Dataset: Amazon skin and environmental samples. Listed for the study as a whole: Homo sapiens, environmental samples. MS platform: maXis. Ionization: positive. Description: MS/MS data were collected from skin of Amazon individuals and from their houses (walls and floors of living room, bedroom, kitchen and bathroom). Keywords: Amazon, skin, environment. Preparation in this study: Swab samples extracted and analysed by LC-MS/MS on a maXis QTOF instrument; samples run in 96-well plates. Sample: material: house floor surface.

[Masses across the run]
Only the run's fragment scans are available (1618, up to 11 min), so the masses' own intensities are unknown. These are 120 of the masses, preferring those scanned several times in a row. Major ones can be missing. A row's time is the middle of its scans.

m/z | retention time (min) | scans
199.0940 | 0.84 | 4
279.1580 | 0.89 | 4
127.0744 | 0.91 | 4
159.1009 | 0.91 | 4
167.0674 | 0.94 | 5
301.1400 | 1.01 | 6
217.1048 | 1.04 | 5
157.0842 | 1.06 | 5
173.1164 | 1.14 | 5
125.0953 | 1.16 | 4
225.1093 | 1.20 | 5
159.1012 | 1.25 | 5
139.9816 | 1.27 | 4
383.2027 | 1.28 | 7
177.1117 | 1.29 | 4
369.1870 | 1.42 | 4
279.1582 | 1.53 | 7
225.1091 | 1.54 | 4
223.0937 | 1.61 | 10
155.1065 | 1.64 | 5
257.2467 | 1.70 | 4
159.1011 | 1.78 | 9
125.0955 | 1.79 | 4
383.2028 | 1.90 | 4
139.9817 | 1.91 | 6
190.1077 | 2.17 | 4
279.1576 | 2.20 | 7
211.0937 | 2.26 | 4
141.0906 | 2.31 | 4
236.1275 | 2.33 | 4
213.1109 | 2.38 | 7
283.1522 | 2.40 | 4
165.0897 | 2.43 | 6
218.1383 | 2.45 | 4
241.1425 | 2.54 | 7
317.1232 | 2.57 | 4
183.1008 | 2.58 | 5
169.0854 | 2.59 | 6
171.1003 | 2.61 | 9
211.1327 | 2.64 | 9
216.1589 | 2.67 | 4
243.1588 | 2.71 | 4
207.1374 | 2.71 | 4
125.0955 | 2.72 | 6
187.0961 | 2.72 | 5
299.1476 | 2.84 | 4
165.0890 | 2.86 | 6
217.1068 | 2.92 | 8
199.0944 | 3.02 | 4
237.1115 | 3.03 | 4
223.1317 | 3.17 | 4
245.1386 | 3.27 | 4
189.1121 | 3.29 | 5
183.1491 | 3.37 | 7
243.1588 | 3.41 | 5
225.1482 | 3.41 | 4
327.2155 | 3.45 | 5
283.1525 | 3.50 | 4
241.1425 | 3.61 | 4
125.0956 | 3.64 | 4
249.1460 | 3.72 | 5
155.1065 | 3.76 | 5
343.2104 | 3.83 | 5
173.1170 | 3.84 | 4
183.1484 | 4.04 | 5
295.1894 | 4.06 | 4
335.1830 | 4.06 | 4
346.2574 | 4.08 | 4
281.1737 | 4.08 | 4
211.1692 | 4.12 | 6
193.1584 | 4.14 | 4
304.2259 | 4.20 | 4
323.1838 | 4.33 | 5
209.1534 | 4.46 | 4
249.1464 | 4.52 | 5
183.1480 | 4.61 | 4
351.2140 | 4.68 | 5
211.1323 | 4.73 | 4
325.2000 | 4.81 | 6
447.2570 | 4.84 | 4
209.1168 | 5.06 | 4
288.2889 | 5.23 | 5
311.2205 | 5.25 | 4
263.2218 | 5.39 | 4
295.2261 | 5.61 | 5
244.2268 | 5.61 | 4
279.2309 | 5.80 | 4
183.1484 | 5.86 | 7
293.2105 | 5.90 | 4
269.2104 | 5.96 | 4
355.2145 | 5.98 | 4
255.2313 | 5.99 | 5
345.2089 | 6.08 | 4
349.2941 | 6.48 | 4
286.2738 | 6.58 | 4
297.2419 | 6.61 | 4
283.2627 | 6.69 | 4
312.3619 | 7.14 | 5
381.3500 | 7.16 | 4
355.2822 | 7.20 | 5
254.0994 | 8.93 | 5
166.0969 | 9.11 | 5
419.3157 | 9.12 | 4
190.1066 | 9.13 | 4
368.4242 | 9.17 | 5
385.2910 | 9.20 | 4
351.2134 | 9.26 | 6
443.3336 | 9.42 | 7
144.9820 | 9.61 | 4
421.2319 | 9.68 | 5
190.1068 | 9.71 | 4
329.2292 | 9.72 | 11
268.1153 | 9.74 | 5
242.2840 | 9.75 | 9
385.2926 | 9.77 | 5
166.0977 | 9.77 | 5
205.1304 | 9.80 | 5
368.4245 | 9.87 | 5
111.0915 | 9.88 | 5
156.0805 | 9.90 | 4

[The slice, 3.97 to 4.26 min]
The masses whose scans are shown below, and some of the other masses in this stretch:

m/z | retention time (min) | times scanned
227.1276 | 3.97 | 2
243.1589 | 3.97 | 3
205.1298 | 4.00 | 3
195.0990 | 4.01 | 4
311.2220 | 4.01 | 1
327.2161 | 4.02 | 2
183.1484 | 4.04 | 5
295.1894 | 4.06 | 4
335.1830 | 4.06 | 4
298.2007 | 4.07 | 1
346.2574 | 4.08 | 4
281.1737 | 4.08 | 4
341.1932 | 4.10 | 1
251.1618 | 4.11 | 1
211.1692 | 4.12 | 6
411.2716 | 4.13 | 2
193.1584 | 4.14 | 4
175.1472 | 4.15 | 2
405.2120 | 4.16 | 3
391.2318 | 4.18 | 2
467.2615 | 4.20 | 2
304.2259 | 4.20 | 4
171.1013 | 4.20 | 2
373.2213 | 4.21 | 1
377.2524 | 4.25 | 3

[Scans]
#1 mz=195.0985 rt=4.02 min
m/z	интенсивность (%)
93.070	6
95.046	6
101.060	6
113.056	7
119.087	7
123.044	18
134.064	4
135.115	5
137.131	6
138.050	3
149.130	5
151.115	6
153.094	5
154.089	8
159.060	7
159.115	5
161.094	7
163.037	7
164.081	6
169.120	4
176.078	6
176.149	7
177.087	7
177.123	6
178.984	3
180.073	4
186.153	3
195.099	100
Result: Ion formula probably C9H16NaO3+. This scan alone may not settle the call.

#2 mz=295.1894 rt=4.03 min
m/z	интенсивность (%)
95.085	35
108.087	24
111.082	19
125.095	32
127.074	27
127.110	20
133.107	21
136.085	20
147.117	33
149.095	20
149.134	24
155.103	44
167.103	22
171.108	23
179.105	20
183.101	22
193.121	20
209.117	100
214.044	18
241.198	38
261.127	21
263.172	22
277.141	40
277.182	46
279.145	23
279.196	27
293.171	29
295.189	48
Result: Ion formula C17H27O4+; adduct and structure open. This scan alone may not settle the call.

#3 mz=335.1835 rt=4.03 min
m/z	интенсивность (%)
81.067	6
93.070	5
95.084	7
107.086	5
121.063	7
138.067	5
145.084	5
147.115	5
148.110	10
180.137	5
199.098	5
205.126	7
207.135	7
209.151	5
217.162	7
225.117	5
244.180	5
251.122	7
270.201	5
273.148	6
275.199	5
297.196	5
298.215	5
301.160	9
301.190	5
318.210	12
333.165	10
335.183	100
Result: Ion formula probably C17H28NaO5+. This scan alone may not settle the call.

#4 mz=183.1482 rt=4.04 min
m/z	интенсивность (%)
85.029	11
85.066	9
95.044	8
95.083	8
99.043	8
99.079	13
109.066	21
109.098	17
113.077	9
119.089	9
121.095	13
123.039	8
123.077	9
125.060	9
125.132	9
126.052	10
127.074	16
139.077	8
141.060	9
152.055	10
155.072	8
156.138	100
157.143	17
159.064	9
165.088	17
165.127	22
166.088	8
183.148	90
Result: Ion formula probably C10H19N2O+. This scan alone may not settle the call.

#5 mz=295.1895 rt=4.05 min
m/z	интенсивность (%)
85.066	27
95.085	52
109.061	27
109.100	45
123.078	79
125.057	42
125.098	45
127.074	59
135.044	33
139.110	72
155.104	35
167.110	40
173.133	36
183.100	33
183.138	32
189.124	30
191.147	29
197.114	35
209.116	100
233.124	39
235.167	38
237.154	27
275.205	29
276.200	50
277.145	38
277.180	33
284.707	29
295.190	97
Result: Ion formula C17H27O4+; adduct and structure open. This scan alone may not settle the call.

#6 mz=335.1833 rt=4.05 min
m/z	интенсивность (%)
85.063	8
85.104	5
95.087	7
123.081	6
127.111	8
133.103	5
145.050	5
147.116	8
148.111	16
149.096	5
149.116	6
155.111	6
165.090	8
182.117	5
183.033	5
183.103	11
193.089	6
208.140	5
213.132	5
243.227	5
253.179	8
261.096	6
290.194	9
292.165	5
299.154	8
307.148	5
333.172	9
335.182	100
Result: Ion formula probably C17H28NaO5+. This scan alone may not settle the call.

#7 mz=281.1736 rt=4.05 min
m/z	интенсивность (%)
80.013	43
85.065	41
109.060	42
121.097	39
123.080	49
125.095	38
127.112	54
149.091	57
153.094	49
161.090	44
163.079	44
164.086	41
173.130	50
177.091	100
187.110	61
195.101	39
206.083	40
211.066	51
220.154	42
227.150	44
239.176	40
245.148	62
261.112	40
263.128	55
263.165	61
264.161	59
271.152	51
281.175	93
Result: Ion formula probably C16H25O4+. This scan alone may not settle the call. Much of the strong signal is not assigned to this ion.

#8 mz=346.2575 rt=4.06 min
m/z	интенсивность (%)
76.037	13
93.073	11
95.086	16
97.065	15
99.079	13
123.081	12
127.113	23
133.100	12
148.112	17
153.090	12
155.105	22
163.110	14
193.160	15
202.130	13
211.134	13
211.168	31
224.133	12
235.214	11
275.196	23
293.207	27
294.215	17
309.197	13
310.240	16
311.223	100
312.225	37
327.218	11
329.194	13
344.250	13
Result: Ion formula probably C18H36NO5+. This scan alone may not settle the call.

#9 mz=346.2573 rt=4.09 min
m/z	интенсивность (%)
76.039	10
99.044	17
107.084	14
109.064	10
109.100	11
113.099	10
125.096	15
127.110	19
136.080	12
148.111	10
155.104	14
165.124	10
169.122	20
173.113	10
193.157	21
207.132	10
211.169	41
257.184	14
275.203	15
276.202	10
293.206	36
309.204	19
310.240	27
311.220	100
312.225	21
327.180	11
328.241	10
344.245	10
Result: Ion formula probably C18H36NO5+. This scan alone may not settle the call.

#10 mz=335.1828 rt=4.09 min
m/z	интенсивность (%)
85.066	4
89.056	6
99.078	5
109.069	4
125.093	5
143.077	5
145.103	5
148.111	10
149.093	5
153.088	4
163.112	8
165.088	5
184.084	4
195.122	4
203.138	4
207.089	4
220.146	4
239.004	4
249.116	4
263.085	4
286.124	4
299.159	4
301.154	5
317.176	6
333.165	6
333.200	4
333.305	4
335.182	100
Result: Ion formula probably C17H28NaO5+. This scan alone may not settle the call.

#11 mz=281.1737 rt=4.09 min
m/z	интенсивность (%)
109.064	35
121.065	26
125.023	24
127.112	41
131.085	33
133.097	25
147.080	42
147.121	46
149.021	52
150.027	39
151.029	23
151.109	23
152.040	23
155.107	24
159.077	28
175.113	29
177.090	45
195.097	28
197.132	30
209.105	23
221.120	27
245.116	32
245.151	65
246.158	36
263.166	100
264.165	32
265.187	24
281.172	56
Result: Precursor loses 2 H2O to 245.151. Low-mass fragments fit 155.107 C9H15O2+, 131.085 C10H11+, 121.065 C8H9O+.

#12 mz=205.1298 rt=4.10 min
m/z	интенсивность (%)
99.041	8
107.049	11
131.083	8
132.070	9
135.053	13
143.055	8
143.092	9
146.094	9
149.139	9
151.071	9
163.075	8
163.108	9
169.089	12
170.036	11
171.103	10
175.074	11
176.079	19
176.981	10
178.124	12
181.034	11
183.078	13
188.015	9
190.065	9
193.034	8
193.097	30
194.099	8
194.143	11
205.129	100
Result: Low-mass fragments fit 149.139 C5H17N4O+, 143.092 C5H11N4O+.

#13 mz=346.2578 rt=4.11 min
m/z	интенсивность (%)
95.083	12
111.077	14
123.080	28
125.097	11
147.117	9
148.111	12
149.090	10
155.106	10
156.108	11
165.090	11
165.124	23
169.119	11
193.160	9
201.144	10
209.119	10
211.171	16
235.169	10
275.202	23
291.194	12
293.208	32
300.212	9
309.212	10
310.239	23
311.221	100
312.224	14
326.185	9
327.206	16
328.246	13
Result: Ion formula probably C18H36NO5+.
Peak assignments:
- 123.080: C8H11O+
- 125.097: C8H13O+
- 147.117: C11H15+
- 155.106: C9H15O2+ (loss of C9H21NO3)
- 165.090: C10H13O2+
- 235.169: C15H23O2+
- 275.202: C18H27O2+
- 310.239: C18H32NO3+ (loss of 2 H2O)
- 311.221: C18H31O4+ (loss of H2O + NH3)
- 328.246: C18H34NO4+ (loss of H2O)

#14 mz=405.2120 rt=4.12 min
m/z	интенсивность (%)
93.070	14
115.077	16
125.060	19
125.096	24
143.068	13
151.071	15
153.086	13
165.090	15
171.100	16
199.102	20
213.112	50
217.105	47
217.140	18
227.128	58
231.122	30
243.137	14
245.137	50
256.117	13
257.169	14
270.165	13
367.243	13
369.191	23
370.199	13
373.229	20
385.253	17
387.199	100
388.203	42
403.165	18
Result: Precursor loses 2 H2O to 369.191. Low-mass fragments fit 125.060 C7H9O2+, 93.070 C7H9+.

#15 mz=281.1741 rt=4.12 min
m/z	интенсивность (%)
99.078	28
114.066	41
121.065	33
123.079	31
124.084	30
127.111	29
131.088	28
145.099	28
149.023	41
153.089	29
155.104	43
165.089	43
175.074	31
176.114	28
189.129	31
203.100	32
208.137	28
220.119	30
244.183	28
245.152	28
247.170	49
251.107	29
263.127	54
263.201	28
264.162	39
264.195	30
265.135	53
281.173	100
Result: Ion formula C16H25O4+; adduct and structure open. This scan alone may not settle the call. Much of the strong signal is not assigned to this ion.

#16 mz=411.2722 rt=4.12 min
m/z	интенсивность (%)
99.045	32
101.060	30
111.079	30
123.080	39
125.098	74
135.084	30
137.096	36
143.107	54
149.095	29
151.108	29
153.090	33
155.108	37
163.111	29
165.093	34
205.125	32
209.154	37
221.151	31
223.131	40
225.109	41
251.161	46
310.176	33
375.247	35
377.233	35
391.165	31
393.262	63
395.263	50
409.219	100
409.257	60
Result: Ion formula probably C23H39O6+. This scan alone may not settle the call.

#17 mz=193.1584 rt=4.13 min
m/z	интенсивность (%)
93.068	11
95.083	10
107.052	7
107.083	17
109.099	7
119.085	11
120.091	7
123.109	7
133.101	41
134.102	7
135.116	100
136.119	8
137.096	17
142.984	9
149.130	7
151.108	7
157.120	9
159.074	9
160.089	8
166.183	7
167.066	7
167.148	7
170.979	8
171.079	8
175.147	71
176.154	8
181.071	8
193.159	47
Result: Ion formula C13H21O+; adduct and structure open. This scan alone may not settle the call.
Peak assignments:
- 119.085: C9H11+ (loss of C4H10O)
- 133.101: C10H13+ (loss of C3H8O)
- 135.116: C10H15+ (loss of C3H6O)
- 137.096: C9H13O+ (loss of C4H8)
- 193.159: C13H21O+ (precursor)
Candidates for C13H20O [M+H]+, with the chance of each:
- Ionone, CC(=O)C=CC1C(C)=CCCC1(C)C 0.39
- 1-(3-methyl-6-prop-1-en-2-ylcyclohex-2-en-1-yl)propan-2-one, C=C(C)C1CCC(C)=CC1CC(C)=O 0.05
- none of these 0.56

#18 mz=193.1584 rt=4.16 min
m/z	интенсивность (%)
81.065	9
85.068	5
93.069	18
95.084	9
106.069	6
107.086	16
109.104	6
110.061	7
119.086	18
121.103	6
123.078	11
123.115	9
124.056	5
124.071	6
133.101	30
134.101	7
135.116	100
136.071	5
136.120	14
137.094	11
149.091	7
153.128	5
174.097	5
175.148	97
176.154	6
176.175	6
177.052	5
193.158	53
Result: Ion formula C13H21O+; adduct and structure open.
Peak assignments:
- 107.086: C8H11+ (loss of C5H10O)
- 119.086: C9H11+ (loss of C4H10O)
- 133.101: C10H13+ (loss of C3H8O)
- 153.128: C10H17O+ (loss of C3H4)
- 175.148: C13H19+ (loss of H2O)
- 193.158: C13H21O+ (precursor)
Candidates for C13H20O [M+H]+, with the chance of each:
- Ionone, CC(=O)C=CC1C(C)=CCCC1(C)C 0.44
- 1-(3-methyl-6-prop-1-en-2-ylcyclohex-2-en-1-yl)propan-2-one, C=C(C)C1CCC(C)=CC1CC(C)=O 0.05
- none of these 0.51

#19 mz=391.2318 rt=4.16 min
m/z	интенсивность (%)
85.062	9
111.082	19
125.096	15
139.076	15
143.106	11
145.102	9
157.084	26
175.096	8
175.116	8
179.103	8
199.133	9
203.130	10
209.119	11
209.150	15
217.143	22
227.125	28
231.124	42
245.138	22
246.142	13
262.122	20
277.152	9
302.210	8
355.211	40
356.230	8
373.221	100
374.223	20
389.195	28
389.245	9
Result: Tentatively Lubiprostone, CCCCC(F)(F)C1(O)CCC2C(CC(=O)C2CCCCCCC(=O)O)O1 (C20H32F2O5, [M+H]+). This scan alone may not settle the call.
Peak assignments:
- 125.096: C8H13O+
- 143.106: C8H15O2+
- 175.096: C8H15O4+
- 199.133: C11H19O3+ (loss of C9H14F2O2)
- 209.119: C9H18FO4+ (loss of C11H15FO)
- 217.143: C11H21O4+ (loss of C9H12F2O)
- 227.125: C13H17F2O+ (loss of C7H16O4)
- 231.124: C11H19O5+ (loss of C9H14F2)
- 245.138: C12H21O5+ (loss of C8H12F2)
- 373.221: C20H31F2O4+ (loss of H2O)
Candidates for C20H32F2O5 [M+H]+, with the chance of each:
- Lubiprostone, CCCCC(F)(F)C1(O)CCC2C(CC(=O)C2CCCCCCC(=O)O)O1 0.51
- none of these 0.49

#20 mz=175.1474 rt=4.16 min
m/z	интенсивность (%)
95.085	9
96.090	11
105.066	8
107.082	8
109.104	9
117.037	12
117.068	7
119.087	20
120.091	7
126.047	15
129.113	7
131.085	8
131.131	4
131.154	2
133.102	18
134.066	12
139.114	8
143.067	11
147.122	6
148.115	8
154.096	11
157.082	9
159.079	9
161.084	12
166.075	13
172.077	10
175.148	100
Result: Ion formula probably C13H19+. This scan alone may not settle the call.

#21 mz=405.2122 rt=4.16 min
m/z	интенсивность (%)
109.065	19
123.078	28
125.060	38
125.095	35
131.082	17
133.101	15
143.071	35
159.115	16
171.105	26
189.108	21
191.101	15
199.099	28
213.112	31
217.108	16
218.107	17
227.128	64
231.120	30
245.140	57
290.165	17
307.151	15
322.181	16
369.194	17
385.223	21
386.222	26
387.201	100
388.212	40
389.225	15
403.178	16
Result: Ion formula C19H33O9+; adduct and structure open. This scan alone may not settle the call.

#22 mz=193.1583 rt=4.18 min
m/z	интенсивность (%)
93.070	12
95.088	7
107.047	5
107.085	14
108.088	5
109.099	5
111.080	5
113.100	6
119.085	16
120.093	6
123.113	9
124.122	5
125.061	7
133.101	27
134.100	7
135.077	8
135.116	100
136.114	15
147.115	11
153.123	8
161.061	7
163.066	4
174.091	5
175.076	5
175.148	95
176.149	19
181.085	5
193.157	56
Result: Likely formula C13H20O ([M+H]+, ion C13H21O+).
Peak assignments:
- 93.070: C7H9+ (loss of C6H12O)
- 107.085: C8H11+ (loss of C5H10O)
- 111.080: C7H11O+ (loss of C6H10)
- 119.085: C9H11+ (loss of C4H10O)
- 133.101: C10H13+ (loss of C3H8O)
- 135.116: C10H15+ (loss of C3H6O)
- 175.148: C13H19+ (loss of H2O)
- 193.157: C13H21O+ (precursor)
Candidates for C13H20O [M+H]+, with the chance of each:
- 1-(3-methyl-6-prop-1-en-2-ylcyclohex-2-en-1-yl)propan-2-one, C=C(C)C1CCC(C)=CC1CC(C)=O 0.07
- CC(=O)CCC1=C(C)C=CCC1(C)C 0.07
- none of these 0.86

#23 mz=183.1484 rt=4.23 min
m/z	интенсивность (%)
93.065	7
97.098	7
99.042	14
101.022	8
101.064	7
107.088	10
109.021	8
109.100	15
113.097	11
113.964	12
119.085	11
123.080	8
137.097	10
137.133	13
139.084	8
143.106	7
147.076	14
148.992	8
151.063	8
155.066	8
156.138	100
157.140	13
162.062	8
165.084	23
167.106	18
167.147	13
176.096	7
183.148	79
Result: Ion formula probably C10H19N2O+. This scan alone may not settle the call.

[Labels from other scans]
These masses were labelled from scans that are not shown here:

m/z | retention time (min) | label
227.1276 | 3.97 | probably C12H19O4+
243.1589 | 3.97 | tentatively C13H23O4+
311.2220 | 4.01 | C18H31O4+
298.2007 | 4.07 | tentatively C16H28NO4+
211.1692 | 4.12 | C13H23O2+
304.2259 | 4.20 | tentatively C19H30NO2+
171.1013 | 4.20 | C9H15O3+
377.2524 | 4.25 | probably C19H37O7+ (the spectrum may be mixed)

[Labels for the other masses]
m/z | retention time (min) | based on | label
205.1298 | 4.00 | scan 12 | no label
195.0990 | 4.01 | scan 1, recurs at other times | tentatively C9H16NaO3+ (perhaps background, or a peak's tail)
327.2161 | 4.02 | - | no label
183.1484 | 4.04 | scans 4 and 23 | tentatively C10H19N2O+
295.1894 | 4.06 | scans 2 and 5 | probably C17H27O4+
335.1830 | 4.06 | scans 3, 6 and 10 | tentatively C17H28NaO5+
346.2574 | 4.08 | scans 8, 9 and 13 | tentatively C18H36NO5+
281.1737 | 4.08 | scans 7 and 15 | tentatively C16H25O4+ (the spectrum may be mixed)
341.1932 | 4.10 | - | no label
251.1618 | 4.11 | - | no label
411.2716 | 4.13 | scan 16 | tentatively C23H39O6+
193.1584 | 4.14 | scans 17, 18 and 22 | probably C13H20O [M+H]+
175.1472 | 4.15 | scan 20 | tentatively C13H19+
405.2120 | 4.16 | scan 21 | probably C19H33O9+
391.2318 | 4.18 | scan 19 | tentatively Lubiprostone, C20H32F2O5 [M+H]+
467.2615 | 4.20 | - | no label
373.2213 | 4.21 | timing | probably [M+H-H2O]+ of the molecule that gives 391.2318 (tentatively Lubiprostone)

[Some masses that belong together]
- At 4.18 min, 2 masses probably come from one molecule, tentatively Lubiprostone (C20H32F2O5): 391.2318 [M+H]+ and 373.2213 [M+H-H2O]+.